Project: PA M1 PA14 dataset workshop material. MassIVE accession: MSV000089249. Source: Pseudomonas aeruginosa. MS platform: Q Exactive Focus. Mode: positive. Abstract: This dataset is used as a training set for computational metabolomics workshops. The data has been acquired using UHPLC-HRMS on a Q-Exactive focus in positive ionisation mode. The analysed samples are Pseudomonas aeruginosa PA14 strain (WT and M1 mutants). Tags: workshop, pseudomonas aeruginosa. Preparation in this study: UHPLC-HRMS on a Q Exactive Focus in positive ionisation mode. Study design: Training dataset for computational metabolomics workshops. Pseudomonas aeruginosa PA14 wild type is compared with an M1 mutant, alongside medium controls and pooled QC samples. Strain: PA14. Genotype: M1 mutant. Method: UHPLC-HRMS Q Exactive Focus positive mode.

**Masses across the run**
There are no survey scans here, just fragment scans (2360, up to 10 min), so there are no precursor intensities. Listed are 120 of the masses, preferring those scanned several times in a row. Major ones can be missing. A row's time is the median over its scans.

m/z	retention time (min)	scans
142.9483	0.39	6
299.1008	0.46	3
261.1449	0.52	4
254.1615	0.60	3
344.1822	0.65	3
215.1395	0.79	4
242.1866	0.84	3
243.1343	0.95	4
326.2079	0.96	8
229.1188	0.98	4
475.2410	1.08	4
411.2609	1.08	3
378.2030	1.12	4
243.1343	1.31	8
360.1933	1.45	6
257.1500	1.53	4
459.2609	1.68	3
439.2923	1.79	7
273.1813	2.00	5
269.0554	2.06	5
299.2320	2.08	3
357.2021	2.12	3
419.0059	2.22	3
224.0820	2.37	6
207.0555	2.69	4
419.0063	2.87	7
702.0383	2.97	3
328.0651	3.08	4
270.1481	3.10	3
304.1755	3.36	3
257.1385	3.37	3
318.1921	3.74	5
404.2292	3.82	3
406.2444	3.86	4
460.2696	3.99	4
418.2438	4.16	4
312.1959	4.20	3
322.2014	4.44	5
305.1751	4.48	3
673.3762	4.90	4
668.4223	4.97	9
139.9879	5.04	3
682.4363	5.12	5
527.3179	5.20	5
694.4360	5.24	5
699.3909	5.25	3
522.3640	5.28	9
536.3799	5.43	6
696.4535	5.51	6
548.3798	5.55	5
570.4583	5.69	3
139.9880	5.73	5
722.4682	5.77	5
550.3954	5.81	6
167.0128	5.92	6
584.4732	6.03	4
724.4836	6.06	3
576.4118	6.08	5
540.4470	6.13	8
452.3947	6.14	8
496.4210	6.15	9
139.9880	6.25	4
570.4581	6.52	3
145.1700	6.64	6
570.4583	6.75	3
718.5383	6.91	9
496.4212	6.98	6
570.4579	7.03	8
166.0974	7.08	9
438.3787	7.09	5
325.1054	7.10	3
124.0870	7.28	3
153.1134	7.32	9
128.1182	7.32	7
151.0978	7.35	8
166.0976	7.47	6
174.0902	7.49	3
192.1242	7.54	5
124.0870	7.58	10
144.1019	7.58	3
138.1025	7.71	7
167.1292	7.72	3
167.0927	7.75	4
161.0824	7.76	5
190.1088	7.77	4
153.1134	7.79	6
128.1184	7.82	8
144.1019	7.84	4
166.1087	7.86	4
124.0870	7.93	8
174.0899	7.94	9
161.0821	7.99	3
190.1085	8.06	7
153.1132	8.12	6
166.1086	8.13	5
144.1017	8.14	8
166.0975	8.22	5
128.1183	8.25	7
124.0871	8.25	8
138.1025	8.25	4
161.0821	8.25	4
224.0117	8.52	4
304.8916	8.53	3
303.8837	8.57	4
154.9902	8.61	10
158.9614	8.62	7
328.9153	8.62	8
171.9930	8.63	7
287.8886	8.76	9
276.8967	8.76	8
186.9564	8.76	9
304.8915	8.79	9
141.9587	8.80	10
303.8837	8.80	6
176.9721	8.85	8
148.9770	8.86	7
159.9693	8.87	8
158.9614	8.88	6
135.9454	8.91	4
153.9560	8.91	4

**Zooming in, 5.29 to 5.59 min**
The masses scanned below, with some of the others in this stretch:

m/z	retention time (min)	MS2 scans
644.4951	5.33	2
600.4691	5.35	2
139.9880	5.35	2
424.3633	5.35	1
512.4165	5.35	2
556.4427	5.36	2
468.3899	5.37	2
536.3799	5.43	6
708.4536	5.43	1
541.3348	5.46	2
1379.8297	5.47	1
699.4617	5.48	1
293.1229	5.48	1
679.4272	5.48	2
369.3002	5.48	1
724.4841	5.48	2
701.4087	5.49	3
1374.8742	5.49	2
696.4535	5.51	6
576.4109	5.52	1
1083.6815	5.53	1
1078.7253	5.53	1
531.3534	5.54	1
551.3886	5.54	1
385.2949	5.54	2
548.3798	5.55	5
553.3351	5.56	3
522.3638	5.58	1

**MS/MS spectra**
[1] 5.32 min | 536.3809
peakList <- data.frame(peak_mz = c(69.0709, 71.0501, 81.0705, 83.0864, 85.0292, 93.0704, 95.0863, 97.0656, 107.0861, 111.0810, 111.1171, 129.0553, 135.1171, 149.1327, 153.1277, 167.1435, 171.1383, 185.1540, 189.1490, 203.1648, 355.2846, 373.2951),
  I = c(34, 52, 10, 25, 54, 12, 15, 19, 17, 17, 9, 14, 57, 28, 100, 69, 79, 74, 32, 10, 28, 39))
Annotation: C27H54NO9+; most likely C27H50O9 as [M+NH4]+. No structure assigned.
Assigned peaks: 373.2951 C21H41O5+ (C6H13NO4 lost); 355.2846 C21H39O4+ (C6H15NO5 lost); 203.1648 C11H23O3+; 189.1490 C10H21O3+; 185.1540 C11H21O2+; 171.1383 C10H19O2+; 167.1435 C11H19O+; 153.1277 C10H17O+; 149.1327 C11H17+; 135.1171 C10H15+; 129.0553 C6H9O3+; 111.1171 C8H15+; 111.0810 C7H11O+; 107.0861 C8H11+; 97.0656 C6H9O+; 95.0863 C7H11+; 93.0704 C7H9+; 85.0292 C4H5O2+; 83.0864 C6H11+; 81.0705 C6H9+; 71.0501 C4H7O+; 69.0709 C5H9+
Chance of each structure for C27H50O9 [M+NH4]+: CCCCCCCCC(CC(=O)OC(CCCCCCC)CC(=O)O)OC1OC(C)C(O)C(O)C1O 7%; CCCCCCCCC(CC(=O)O)OC(=O)CC(CCCCCCC)OC1OC(C)C(O)C(O)C1O (in silico) 3%; none of these 90%

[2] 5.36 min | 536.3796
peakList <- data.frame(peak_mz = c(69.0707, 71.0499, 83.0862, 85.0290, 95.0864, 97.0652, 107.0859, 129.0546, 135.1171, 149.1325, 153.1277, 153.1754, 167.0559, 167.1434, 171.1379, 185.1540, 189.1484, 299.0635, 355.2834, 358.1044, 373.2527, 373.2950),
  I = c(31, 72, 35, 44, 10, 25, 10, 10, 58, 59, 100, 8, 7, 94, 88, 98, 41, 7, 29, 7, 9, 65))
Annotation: C27H54NO9+; most likely C27H50O9 as [M+NH4]+. No structure assigned. Likely class: Fatty Acyls.
Assigned peaks: 373.2950 C21H41O5+ (C6H13NO4 lost); 189.1484 C10H21O3+; 185.1540 C11H21O2+; 171.1379 C10H19O2+; 167.1434 C11H19O+; 167.0559 C5H11O6+; 153.1277 C10H17O+; 149.1325 C11H17+; 135.1171 C10H15+; 129.0546 C6H9O3+; 107.0859 C8H11+; 97.0652 C6H9O+; 95.0864 C7H11+; 85.0290 C4H5O2+; 83.0862 C6H11+; 71.0499 C4H7O+; 69.0707 C5H9+
Chance of each structure for C27H50O9 [M+NH4]+: CCCCCCCCC(CC(=O)OC(CCCCCCC)CC(=O)O)OC1OC(C)C(O)C(O)C1O 7%; CCCCCCCCC(CC(=O)O)OC(=O)CC(CCCCCCC)OC1OC(C)C(O)C(O)C1O (in silico) 3%; none of these 90%

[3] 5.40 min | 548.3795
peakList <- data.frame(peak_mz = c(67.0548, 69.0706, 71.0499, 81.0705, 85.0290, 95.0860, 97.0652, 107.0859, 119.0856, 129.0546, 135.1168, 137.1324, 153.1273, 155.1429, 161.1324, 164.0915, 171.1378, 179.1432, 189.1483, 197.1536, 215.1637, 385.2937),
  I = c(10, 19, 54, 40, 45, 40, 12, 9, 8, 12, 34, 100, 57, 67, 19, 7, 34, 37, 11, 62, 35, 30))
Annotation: C28H54NO9+; most likely C28H50O9 as [M+NH4]+. No structure assigned.
Assigned peaks: 197.1536 C12H21O2+; 189.1483 C10H21O3+; 179.1432 C12H19O+; 171.1378 C10H19O2+; 164.0915 C6H14NO4+; 161.1324 C12H17+; 155.1429 C10H19O+; 153.1273 C10H17O+; 137.1324 C10H17+; 135.1168 C10H15+; 129.0546 C6H9O3+; 119.0856 C9H11+; 107.0859 C8H11+; 97.0652 C6H9O+; 95.0860 C7H11+; 85.0290 C4H5O2+; 81.0705 C6H9+; 71.0499 C4H7O+; 69.0706 C5H9+; 67.0548 C5H7+
Chance of each structure for C28H50O9 [M+NH4]+: CCCCCCC=CCC(CC(=O)OC(CCCCCCC)CC(=O)O)OC1OC(C)C(O)C(O)C1O 29%; CCCCCCC=CCC(CC(=O)O)OC(=O)CC(CCCCCCC)OC1OC(C)C(O)C(O)C1O (in silico) 4%; none of these 67%

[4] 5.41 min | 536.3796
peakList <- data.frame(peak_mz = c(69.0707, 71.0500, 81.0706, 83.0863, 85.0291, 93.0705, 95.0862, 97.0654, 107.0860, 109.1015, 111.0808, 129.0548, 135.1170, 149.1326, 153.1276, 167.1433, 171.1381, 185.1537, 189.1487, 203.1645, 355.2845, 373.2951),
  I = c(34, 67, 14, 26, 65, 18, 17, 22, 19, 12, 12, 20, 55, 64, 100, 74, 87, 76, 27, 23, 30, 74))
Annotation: C27H54NO9+; most likely C27H50O9 as [M+NH4]+. No structure assigned.
Assigned peaks: 373.2951 C21H41O5+ (C6H13NO4 lost); 355.2845 C21H39O4+ (C6H15NO5 lost); 203.1645 C11H23O3+; 189.1487 C10H21O3+; 185.1537 C11H21O2+; 171.1381 C10H19O2+; 167.1433 C11H19O+; 153.1276 C10H17O+; 149.1326 C11H17+; 135.1170 C10H15+; 129.0548 C6H9O3+; 111.0808 C7H11O+; 109.1015 C8H13+; 107.0860 C8H11+; 97.0654 C6H9O+; 95.0862 C7H11+; 93.0705 C7H9+; 85.0291 C4H5O2+; 83.0863 C6H11+; 81.0706 C6H9+; 71.0500 C4H7O+; 69.0707 C5H9+
Chance of each structure for C27H50O9 [M+NH4]+: CCCCCCCCC(CC(=O)OC(CCCCCCC)CC(=O)O)OC1OC(C)C(O)C(O)C1O 7%; CCCCCCCCC(CC(=O)O)OC(=O)CC(CCCCCCC)OC1OC(C)C(O)C(O)C1O (in silico) 3%; none of these 90%

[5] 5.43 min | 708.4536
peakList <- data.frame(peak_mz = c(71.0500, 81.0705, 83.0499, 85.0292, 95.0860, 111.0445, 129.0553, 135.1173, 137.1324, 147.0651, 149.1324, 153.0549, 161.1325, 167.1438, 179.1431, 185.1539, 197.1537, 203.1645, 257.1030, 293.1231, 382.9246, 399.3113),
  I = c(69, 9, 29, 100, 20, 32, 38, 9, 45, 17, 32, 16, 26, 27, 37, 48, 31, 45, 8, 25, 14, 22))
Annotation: Low-mass fragments fit 167.1438 C11H19O+, 161.1325 C12H17+, 153.0549 C8H9O3+, 149.1324 C11H17+, 137.1324 C10H17+, 135.1173 C10H15+, 129.0553 C6H9O3+, 111.0445 C6H7O2+, 95.0860 C7H11+, 85.0292 C4H5O2+, 83.0499 C5H7O+, 81.0705 C6H9+.

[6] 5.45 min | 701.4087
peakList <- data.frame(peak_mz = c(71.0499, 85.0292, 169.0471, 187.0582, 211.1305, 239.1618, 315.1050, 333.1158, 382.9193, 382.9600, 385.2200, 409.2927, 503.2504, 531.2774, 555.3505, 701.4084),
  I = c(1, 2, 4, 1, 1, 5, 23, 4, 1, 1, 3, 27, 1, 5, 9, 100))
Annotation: [M+Na]+ of C34H62O13; a weak lead is CCCCCCCCCC(CC(=O)O)OC(=O)CC(CCCCCCC)OC1OC(C)C(O)C(O)C1OC1OC(C)C(O)C(O)C1O or something close to it. Likely class: Fatty Acyls.
Assigned peaks: 701.4084 C34H62NaO13+ precursor; 555.3505 C28H52NaO9+ (C6H10O4 lost); 531.2774 C24H44NaO11+ (C10H18O2 lost); 409.2927 C22H42NaO5+; 385.2200 C18H34NaO7+; 333.1158 C12H22NaO9+; 315.1050 C12H20NaO8+; 239.1618 C12H24NaO3+; 169.0471 C6H10NaO4+; 85.0292 C4H5O2+
Chance of each structure for C34H62O13 [M+Na]+: CCCCCCCCCC(CC(=O)O)OC(=O)CC(CCCCCCC)OC1OC(C)C(O)C(O)C1OC1OC(C)C(O)C(O)C1O 38%; none of these 62%

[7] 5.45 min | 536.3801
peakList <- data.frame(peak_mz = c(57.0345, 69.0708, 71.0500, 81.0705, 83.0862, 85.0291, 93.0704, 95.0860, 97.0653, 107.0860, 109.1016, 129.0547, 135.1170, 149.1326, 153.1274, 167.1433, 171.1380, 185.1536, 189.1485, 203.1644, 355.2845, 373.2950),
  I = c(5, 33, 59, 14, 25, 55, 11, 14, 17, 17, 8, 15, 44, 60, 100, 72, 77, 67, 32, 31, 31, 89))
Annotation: C27H54NO9+; most likely C27H50O9 as [M+NH4]+. No structure assigned. Likely class: Fatty Acyls.
Assigned peaks: 373.2950 C21H41O5+ (C6H13NO4 lost); 355.2845 C21H39O4+ (C6H15NO5 lost); 203.1644 C11H23O3+; 189.1485 C10H21O3+; 185.1536 C11H21O2+; 171.1380 C10H19O2+; 167.1433 C11H19O+; 153.1274 C10H17O+; 149.1326 C11H17+; 135.1170 C10H15+; 129.0547 C6H9O3+; 109.1016 C8H13+; 107.0860 C8H11+; 97.0653 C6H9O+; 95.0860 C7H11+; 93.0704 C7H9+; 85.0291 C4H5O2+; 83.0862 C6H11+; 81.0705 C6H9+; 71.0500 C4H7O+; 69.0708 C5H9+; 57.0345 C3H5O+
Chance of each structure for C27H50O9 [M+NH4]+: CCCCCCCCC(CC(=O)OC(CCCCCCC)CC(=O)O)OC1OC(C)C(O)C(O)C1O 7%; CCCCCCCCC(CC(=O)O)OC(=O)CC(CCCCCCC)OC1OC(C)C(O)C(O)C1O (in silico) 3%; none of these 90%

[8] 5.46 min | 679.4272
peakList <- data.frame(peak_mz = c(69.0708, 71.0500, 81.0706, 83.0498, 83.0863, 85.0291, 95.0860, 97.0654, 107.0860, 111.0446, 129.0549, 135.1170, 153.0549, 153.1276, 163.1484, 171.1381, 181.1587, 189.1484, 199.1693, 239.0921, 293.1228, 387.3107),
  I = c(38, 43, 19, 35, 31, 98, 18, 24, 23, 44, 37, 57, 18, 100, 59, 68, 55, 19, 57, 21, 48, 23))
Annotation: Comes out with scan 6, and together they fit one molecule, C34H62O13, as [M+Na]+ there and [M+H]+ here. Without that clue: [M+H]+ of C34H62O13; a weak lead is CCCCCCCCCC(CC(=O)OC(CCCCCCC)CC(=O)O)OC1OC(C)C(O)C(O)C1OC1OC(C)C(O)C(O)C1O or something close to it.
Assigned peaks: 387.3107 C22H43O5+; 293.1228 C12H21O8+; 239.0921 C12H15O5+; 199.1693 C12H23O2+; 189.1484 C10H21O3+; 181.1587 C12H21O+; 171.1381 C10H19O2+; 163.1484 C12H19+; 153.1276 C10H17O+; 153.0549 C8H9O3+; 135.1170 C10H15+; 129.0549 C6H9O3+; 111.0446 C6H7O2+; 107.0860 C8H11+; 97.0654 C6H9O+; 95.0860 C7H11+; 85.0291 C4H5O2+; 83.0863 C6H11+; 83.0498 C5H7O+; 81.0706 C6H9+; 71.0500 C4H7O+; 69.0708 C5H9+
Chance of each structure for C34H62O13 [M+H]+: CCCCCCCCCC(CC(=O)OC(CCCCCCC)CC(=O)O)OC1OC(C)C(O)C(O)C1OC1OC(C)C(O)C(O)C1O 11%; CCCCCCCCCC(CC(=O)O)OC(=O)CC(CCCCCCC)OC1OC(C)C(O)C(O)C1OC1OC(C)C(O)C(O)C1O 4%; none of these 85%

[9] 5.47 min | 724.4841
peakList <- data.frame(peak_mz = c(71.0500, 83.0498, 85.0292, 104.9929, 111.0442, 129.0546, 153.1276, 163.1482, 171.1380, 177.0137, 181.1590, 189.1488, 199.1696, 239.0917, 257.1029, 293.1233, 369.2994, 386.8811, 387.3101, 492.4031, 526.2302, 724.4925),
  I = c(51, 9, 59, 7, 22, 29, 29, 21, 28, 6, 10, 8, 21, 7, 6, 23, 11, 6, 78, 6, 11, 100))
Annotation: Low-mass fragments fit 163.1482 C12H19+, 153.1276 C10H17O+, 111.0442 C6H7O2+, 85.0292 C4H5O2+, 83.0498 C5H7O+.

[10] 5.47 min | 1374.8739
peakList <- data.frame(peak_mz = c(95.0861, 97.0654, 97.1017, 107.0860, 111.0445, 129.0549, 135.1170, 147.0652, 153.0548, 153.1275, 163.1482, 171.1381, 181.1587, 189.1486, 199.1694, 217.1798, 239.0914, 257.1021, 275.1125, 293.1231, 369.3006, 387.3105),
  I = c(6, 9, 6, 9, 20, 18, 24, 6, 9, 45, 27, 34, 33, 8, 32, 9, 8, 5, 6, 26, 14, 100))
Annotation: [2M+NH4]+ of C34H62O13; a weak lead is CCCCCCCCCC(CC(=O)OC(CCCCCCC)CC(=O)O)OC1OC(C)C(O)C(O)C1OC1OC(C)C(O)C(O)C1O or something close to it. Likely class: Fatty Acyls. Another ion of the same compound would help confirm this.
Assigned peaks: 387.3105 C22H43O5+; 369.3006 C22H41O4+; 293.1231 C12H21O8+; 275.1125 C12H19O7+; 257.1021 C12H17O6+; 239.0914 C12H15O5+; 217.1798 C12H25O3+; 199.1694 C12H23O2+; 189.1486 C10H21O3+; 181.1587 C12H21O+; 171.1381 C10H19O2+; 163.1482 C12H19+; 153.1275 C10H17O+; 153.0548 C8H9O3+; 147.0652 C6H11O4+; 135.1170 C10H15+; 129.0549 C6H9O3+; 111.0445 C6H7O2+; 107.0860 C8H11+; 97.1017 C7H13+; 97.0654 C6H9O+; 95.0861 C7H11+

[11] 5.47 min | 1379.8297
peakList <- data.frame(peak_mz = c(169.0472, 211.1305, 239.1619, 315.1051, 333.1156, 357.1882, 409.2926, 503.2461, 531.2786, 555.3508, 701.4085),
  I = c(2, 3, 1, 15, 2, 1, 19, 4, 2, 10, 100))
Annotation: Comes out with scan 6, and the two masses fit one molecule, C34H62O13, as [M+Na]+ there and [2M+Na]+ here. So this ion is probably C68H124NaO26+.

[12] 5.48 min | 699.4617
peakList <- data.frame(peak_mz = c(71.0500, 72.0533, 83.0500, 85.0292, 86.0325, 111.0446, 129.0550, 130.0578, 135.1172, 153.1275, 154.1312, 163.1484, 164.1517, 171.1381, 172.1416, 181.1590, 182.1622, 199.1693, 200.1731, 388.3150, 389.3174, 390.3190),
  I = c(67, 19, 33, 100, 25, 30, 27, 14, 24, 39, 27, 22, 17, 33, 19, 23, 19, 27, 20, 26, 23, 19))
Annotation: Low-mass fragments fit 163.1484 C12H19+, 153.1275 C10H17O+, 135.1172 C10H15+, 129.0550 C6H9O3+, 111.0446 C6H7O2+, 85.0292 C4H5O2+, 83.0500 C5H7O+.

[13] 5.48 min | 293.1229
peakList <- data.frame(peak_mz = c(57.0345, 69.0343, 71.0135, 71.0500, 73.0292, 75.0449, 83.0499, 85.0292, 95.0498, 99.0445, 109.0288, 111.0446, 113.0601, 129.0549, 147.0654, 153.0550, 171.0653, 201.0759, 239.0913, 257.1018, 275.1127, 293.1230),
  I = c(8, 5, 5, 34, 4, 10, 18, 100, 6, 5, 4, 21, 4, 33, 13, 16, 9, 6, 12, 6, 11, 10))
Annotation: The ion is C12H21O8+. Possibly formed in the source.
Assigned peaks: 293.1230 C12H21O8+ precursor; 275.1127 C12H19O7+ (H2O lost); 257.1018 C12H17O6+ (2 H2O lost); 239.0913 C12H15O5+ (3 H2O lost); 201.0759 C9H13O5+ (C3H8O3 lost); 171.0653 C8H11O4+ (C4H10O4 lost); 153.0550 C8H9O3+; 147.0654 C6H11O4+ (C6H10O4 lost); 129.0549 C6H9O3+ (C6H12O5 lost); 113.0601 C6H9O2+ (C6H12O6 lost); 111.0446 C6H7O2+ (C6H14O6 lost); 109.0288 C6H5O2+; 99.0445 C5H7O2+ (C7H14O6 lost); 95.0498 C6H7O+ (C6H14O7 lost); 85.0292 C4H5O2+; 83.0499 C5H7O+; 75.0449 C3H7O2+; 73.0292 C3H5O2+; 71.0500 C4H7O+; 71.0135 C3H3O2+; 69.0343 C4H5O+; 57.0345 C3H5O+

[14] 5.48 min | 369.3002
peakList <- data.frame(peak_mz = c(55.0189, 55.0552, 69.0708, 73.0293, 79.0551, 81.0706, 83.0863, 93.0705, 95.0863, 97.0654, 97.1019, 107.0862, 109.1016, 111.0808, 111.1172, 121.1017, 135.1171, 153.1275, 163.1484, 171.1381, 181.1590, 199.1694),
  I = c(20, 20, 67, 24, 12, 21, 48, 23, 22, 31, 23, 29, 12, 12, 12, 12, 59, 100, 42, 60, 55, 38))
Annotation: The ion is C22H41O4+.
Assigned peaks: 199.1694 C12H23O2+ (C10H18O2 lost); 181.1590 C12H21O+ (C10H20O3 lost); 171.1381 C10H19O2+ (C12H22O2 lost); 163.1484 C12H19+; 153.1275 C10H17O+; 135.1171 C10H15+; 121.1017 C9H13+; 111.1172 C8H15+; 111.0808 C7H11O+; 109.1016 C8H13+; 107.0862 C8H11+; 97.1019 C7H13+; 97.0654 C6H9O+; 95.0863 C7H11+; 93.0705 C7H9+; 83.0863 C6H11+; 81.0706 C6H9+; 79.0551 C6H7+; 73.0293 C3H5O2+; 69.0708 C5H9+; 55.0552 C4H7+; 55.0189 C3H3O+

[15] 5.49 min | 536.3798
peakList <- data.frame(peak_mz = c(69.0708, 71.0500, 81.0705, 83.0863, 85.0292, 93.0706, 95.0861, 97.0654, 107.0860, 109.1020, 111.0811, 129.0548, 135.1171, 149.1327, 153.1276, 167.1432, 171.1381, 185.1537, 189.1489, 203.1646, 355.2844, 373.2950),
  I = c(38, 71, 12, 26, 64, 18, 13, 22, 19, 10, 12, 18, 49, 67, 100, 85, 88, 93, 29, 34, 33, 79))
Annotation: C27H54NO9+; most likely C27H50O9 as [M+NH4]+. No structure assigned.
Assigned peaks: 373.2950 C21H41O5+ (C6H13NO4 lost); 355.2844 C21H39O4+ (C6H15NO5 lost); 203.1646 C11H23O3+; 189.1489 C10H21O3+; 185.1537 C11H21O2+; 171.1381 C10H19O2+; 167.1432 C11H19O+; 153.1276 C10H17O+; 149.1327 C11H17+; 135.1171 C10H15+; 129.0548 C6H9O3+; 111.0811 C7H11O+; 109.1020 C8H13+; 107.0860 C8H11+; 97.0654 C6H9O+; 95.0861 C7H11+; 93.0706 C7H9+; 85.0292 C4H5O2+; 83.0863 C6H11+; 81.0705 C6H9+; 71.0500 C4H7O+; 69.0708 C5H9+
Chance of each structure for C27H50O9 [M+NH4]+: CCCCCCCCC(CC(=O)OC(CCCCCCC)CC(=O)O)OC1OC(C)C(O)C(O)C1O 7%; CCCCCCCCC(CC(=O)O)OC(=O)CC(CCCCCCC)OC1OC(C)C(O)C(O)C1O (in silico) 3%; none of these 90%

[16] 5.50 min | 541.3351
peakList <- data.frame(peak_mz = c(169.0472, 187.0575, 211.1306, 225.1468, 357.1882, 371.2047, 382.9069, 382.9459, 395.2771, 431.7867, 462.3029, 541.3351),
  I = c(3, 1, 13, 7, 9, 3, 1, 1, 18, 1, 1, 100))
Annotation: Elutes with scan 1, and the two masses fit one molecule, C27H50O9, as [M+NH4]+ there and [M+Na]+ here. That would make the ion C27H50NaO9+.
Assigned peaks: 541.3351 C27H50NaO9+ precursor; 395.2771 C21H40NaO5+ (C6H10O4 lost); 371.2047 C17H32NaO7+ (C10H18O2 lost); 357.1882 C16H30NaO7+ (C11H20O2 lost); 225.1468 C11H22NaO3+; 211.1306 C10H20NaO3+; 187.0575 C6H12NaO5+; 169.0472 C6H10NaO4+
Chance of each structure for C27H50O9 [M+Na]+: CCCCCCCCC(CC(=O)OC(CCCCCCC)CC(=O)O)OC1OC(C)C(O)C(O)C1O 7%; CCCCCCCCC(CC(=O)O)OC(=O)CC(CCCCCCC)OC1OC(C)C(O)C(O)C1O (in silico) 6%; none of these 87%

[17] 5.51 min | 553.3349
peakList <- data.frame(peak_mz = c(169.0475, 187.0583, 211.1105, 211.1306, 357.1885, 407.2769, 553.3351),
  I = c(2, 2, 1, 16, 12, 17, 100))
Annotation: Appears at about the same time as scan 3, and the two masses fit one molecule, C28H50O9, as [M+NH4]+ there and [M+Na]+ here. That would make the ion C28H50NaO9+.
Assigned peaks: 553.3351 C28H50NaO9+ precursor; 407.2769 C22H40NaO5+ (C6H10O4 lost); 357.1885 C16H30NaO7+ (C12H20O2 lost); 211.1306 C10H20NaO3+; 187.0583 C6H12NaO5+; 169.0475 C6H10NaO4+
Chance of each structure for C28H50O9 [M+Na]+: CCCCCCC=CCC(CC(=O)OC(CCCCCCC)CC(=O)O)OC1OC(C)C(O)C(O)C1O 12%; CCCCCCCC=CC(CC(=O)O)OC(=O)CC(CCCCCCC)OC1OC(C)C(O)C(O)C1O (in silico) 11%; none of these 77%

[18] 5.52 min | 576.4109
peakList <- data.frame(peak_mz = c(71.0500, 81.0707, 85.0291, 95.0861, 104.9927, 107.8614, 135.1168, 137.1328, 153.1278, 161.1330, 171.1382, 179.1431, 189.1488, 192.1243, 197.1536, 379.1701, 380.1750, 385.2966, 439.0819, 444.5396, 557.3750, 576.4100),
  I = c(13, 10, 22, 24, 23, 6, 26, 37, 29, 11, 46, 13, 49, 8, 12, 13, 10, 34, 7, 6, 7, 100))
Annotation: Formula candidates: C30H58NO9+, score 0.58. If C30H58NO9+: assigned ions: 385.2966 C22H41O5+, 197.1536 C12H21O2+, 192.1243 C8H18NO4+, 189.1488 C10H21O3+, 179.1431 C12H19O+, 171.1382 C10H19O2+, 161.1330 C12H17+, 153.1278 C10H17O+, 137.1328 C10H17+, 135.1168 C10H15+, 95.0861 C7H11+, 85.0291 C4H5O2+, 81.0707 C6H9+, 71.0500 C4H7O+.

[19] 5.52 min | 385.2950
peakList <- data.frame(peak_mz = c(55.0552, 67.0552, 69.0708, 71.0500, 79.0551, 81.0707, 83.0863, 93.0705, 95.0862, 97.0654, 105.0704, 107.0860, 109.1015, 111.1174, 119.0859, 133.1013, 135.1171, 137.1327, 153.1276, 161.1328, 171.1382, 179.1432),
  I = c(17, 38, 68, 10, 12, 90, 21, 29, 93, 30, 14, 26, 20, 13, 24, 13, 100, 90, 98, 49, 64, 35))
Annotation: Best ion formula, uncertain: C22H41O5+.
Assigned peaks: 179.1432 C12H19O+; 171.1382 C10H19O2+; 161.1328 C12H17+; 153.1276 C10H17O+; 137.1327 C10H17+; 135.1171 C10H15+; 133.1013 C10H13+; 119.0859 C9H11+; 111.1174 C8H15+; 109.1015 C8H13+; 107.0860 C8H11+; 105.0704 C8H9+; 97.0654 C6H9O+; 95.0862 C7H11+; 93.0705 C7H9+; 83.0863 C6H11+; 81.0707 C6H9+; 79.0551 C6H7+; 71.0500 C4H7O+; 69.0708 C5H9+; 67.0552 C5H7+; 55.0552 C4H7+

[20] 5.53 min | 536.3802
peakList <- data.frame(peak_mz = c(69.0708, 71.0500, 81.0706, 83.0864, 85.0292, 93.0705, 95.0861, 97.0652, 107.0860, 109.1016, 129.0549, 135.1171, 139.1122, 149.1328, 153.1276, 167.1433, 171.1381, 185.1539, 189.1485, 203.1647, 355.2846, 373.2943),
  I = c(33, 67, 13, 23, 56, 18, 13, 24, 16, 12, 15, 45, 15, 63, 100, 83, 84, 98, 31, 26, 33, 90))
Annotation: C27H54NO9+; most likely C27H50O9 as [M+NH4]+. No structure assigned.
Assigned peaks: 355.2846 C21H39O4+ (C6H15NO5 lost); 203.1647 C11H23O3+; 189.1485 C10H21O3+; 185.1539 C11H21O2+; 171.1381 C10H19O2+; 167.1433 C11H19O+; 153.1276 C10H17O+; 149.1328 C11H17+; 139.1122 C9H15O+; 135.1171 C10H15+; 129.0549 C6H9O3+; 109.1016 C8H13+; 107.0860 C8H11+; 97.0652 C6H9O+; 95.0861 C7H11+; 93.0705 C7H9+; 85.0292 C4H5O2+; 83.0864 C6H11+; 81.0706 C6H9+; 71.0500 C4H7O+; 69.0708 C5H9+
Chance of each structure for C27H50O9 [M+NH4]+: CCCCCCCCC(CC(=O)OC(CCCCCCC)CC(=O)O)OC1OC(C)C(O)C(O)C1O 7%; CCCCCCCCC(CC(=O)O)OC(=O)CC(CCCCCCC)OC1OC(C)C(O)C(O)C1O (in silico) 3%; none of these 90%

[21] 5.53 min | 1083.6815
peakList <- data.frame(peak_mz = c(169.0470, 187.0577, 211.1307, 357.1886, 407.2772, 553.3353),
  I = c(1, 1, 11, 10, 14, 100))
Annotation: Elutes with scan 3, and the two masses fit one molecule, C28H50O9, as [M+NH4]+ there and [2M+Na]+ here. So this ion is probably C56H100NaO18+.

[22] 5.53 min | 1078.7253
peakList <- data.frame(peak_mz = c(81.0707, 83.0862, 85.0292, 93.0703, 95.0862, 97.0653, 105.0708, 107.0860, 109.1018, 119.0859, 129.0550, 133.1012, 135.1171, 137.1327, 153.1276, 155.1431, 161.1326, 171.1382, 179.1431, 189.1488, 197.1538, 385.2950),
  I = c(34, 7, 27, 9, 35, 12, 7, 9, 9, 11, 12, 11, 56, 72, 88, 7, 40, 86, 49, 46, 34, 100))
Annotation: Elutes with scan 3, and together they fit one molecule, C28H50O9, as [M+NH4]+ there and [2M+NH4]+ here. [2M+NH4]+ of C28H50O9; a weak lead is CCCCC=CCC(CC(=O)OC(CCCCCCCCC)CC(=O)O)OC1OC(C)C(O)C(O)C1O or something close to it. Another ion of the same compound would help confirm this.
Assigned peaks: 385.2950 C22H41O5+; 197.1538 C12H21O2+; 189.1488 C10H21O3+; 179.1431 C12H19O+; 171.1382 C10H19O2+; 161.1326 C12H17+; 155.1431 C10H19O+; 153.1276 C10H17O+; 137.1327 C10H17+; 135.1171 C10H15+; 133.1012 C10H13+; 129.0550 C6H9O3+; 119.0859 C9H11+; 109.1018 C8H13+; 107.0860 C8H11+; 105.0708 C8H9+; 97.0653 C6H9O+; 95.0862 C7H11+; 93.0703 C7H9+; 85.0292 C4H5O2+; 83.0862 C6H11+; 81.0707 C6H9+

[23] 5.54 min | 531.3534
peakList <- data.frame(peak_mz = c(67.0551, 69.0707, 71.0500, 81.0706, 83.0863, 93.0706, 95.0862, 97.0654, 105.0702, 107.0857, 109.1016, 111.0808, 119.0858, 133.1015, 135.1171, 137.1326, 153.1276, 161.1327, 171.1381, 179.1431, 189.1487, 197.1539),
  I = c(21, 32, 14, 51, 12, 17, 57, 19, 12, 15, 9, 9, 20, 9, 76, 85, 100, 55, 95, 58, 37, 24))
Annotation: Comes out with scan 22, and together they fit one molecule, C28H50O9, as [2M+NH4]+ there and [M+H]+ here. That would make the ion C28H51O9+.
Assigned peaks: 197.1539 C12H21O2+; 189.1487 C10H21O3+; 179.1431 C12H19O+; 171.1381 C10H19O2+; 161.1327 C12H17+; 153.1276 C10H17O+; 137.1326 C10H17+; 135.1171 C10H15+; 133.1015 C10H13+; 119.0858 C9H11+; 111.0808 C7H11O+; 109.1016 C8H13+; 107.0857 C8H11+; 105.0702 C8H9+; 97.0654 C6H9O+; 95.0862 C7H11+; 93.0706 C7H9+; 83.0863 C6H11+; 81.0706 C6H9+; 71.0500 C4H7O+; 69.0707 C5H9+; 67.0551 C5H7+

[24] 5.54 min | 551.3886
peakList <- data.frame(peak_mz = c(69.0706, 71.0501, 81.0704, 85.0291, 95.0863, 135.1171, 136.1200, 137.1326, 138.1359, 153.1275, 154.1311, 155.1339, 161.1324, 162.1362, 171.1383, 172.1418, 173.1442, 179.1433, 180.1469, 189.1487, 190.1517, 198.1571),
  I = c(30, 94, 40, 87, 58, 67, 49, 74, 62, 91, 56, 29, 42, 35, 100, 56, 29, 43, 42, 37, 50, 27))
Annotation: Low-mass fragments fit 171.1383 C10H19O2+, 161.1324 C12H17+, 153.1275 C10H17O+, 137.1326 C10H17+, 135.1171 C10H15+, 95.0863 C7H11+, 85.0291 C4H5O2+, 81.0704 C6H9+, 69.0706 C5H9+.

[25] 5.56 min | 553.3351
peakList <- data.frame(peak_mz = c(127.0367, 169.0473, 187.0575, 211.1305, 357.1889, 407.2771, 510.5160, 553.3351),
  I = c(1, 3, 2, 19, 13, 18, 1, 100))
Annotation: Elutes with scan 3, and the two masses fit one molecule, C28H50O9, as [M+NH4]+ there and [M+Na]+ here. The ion is then C28H50NaO9+.
Assigned peaks: 553.3351 C28H50NaO9+ precursor; 407.2771 C22H40NaO5+ (C6H10O4 lost); 357.1889 C16H30NaO7+ (C12H20O2 lost); 211.1305 C10H20NaO3+; 187.0575 C6H12NaO5+; 169.0473 C6H10NaO4+
Chance of each structure for C28H50O9 [M+Na]+: CCCCCCC=CCC(CC(=O)OC(CCCCCCC)CC(=O)O)OC1OC(C)C(O)C(O)C1O 12%; CCCCCCCC=CC(CC(=O)O)OC(=O)CC(CCCCCCC)OC1OC(C)C(O)C(O)C1O (in silico) 11%; none of these 77%

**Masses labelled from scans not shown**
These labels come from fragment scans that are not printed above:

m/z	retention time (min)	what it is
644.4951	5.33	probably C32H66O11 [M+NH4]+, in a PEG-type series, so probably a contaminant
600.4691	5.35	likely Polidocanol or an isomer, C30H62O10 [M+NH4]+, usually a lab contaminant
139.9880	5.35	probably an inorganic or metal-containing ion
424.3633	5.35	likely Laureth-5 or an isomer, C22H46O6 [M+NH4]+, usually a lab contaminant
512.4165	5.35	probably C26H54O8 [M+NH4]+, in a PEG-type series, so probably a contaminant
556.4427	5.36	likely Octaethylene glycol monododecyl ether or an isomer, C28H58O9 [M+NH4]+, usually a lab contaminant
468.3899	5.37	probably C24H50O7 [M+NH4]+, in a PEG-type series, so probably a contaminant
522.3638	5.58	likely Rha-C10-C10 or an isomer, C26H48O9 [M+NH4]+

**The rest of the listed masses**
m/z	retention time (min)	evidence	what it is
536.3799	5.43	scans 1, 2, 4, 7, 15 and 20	probably C27H50O9 [M+NH4]+
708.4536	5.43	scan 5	no label
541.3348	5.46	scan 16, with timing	probably [M+Na]+ of the molecule that gives 536.3799 (C27H50O9)
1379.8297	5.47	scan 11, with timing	probably [2M+Na]+ of the molecule that gives 679.4272 (C34H62O13)
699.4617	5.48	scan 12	no label
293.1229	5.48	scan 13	C12H21O8+
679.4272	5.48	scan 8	tentatively CCCCCCCCCC(CC(=O)OC(CCCCCCC)CC(=O)O)OC1OC(C)C(O)C(O)C1OC1OC(C)C(O)C(O)C1O or an isomer, C34H62O13 [M+H]+
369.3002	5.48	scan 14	C22H41O4+
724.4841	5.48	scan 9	no label
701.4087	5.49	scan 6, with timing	tentatively CCCCCCCCCC(CC(=O)O)OC(=O)CC(CCCCCCC)OC1OC(C)C(O)C(O)C1OC1OC(C)C(O)C(O)C1O or an isomer, C34H62O13 [M+Na]+, though it may just be [M+Na]+ of the molecule that gives 679.4272 (C34H62O13)
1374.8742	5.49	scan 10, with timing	probably [2M+NH4]+ of the molecule that gives 679.4272 (C34H62O13)
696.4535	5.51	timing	probably [M+NH4]+ of the molecule that gives 679.4272 (C34H62O13)
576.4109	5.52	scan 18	no label
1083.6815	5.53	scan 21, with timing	probably [2M+Na]+ of the molecule that gives 1078.7253 (C28H50O9)
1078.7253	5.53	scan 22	tentatively CCCCC=CCC(CC(=O)OC(CCCCCCCCC)CC(=O)O)OC1OC(C)C(O)C(O)C1O or an isomer, C28H50O9 [2M+NH4]+
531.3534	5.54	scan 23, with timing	probably [M+H]+ of the molecule that gives 1078.7253 (C28H50O9)
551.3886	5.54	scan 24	no label
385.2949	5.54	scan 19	tentatively C22H41O5+
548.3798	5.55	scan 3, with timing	probably [M+NH4]+ of the molecule that gives 1078.7253 (C28H50O9)
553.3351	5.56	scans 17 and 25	probably C28H50O9 [M+Na]+

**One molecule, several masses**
- At 5.43 min, 2 masses probably come from one molecule, C27H50O9: 536.3799 [M+NH4]+ and 541.3348 [M+Na]+.
- At 5.48 min, 4 masses probably come from one molecule, tentatively CCCCCCCCCC(CC(=O)OC(CCCCCCC)CC(=O)O)OC1OC(C)C(O)C(O)C1OC1OC(C)C(O)C(O)C1O or an isomer (C34H62O13): 679.4272 [M+H]+, 696.4535 [M+NH4]+, 1379.8297 [2M+Na]+ and 1374.8742 [2M+NH4]+.
- At 5.53 min, 4 masses probably come from one molecule, tentatively CCCCC=CCC(CC(=O)OC(CCCCCCCCC)CC(=O)O)OC1OC(C)C(O)C(O)C1O or an isomer (C28H50O9): 1078.7253 [2M+NH4]+, 531.3534 [M+H]+, 548.3798 [M+NH4]+ and 1083.6815 [2M+Na]+.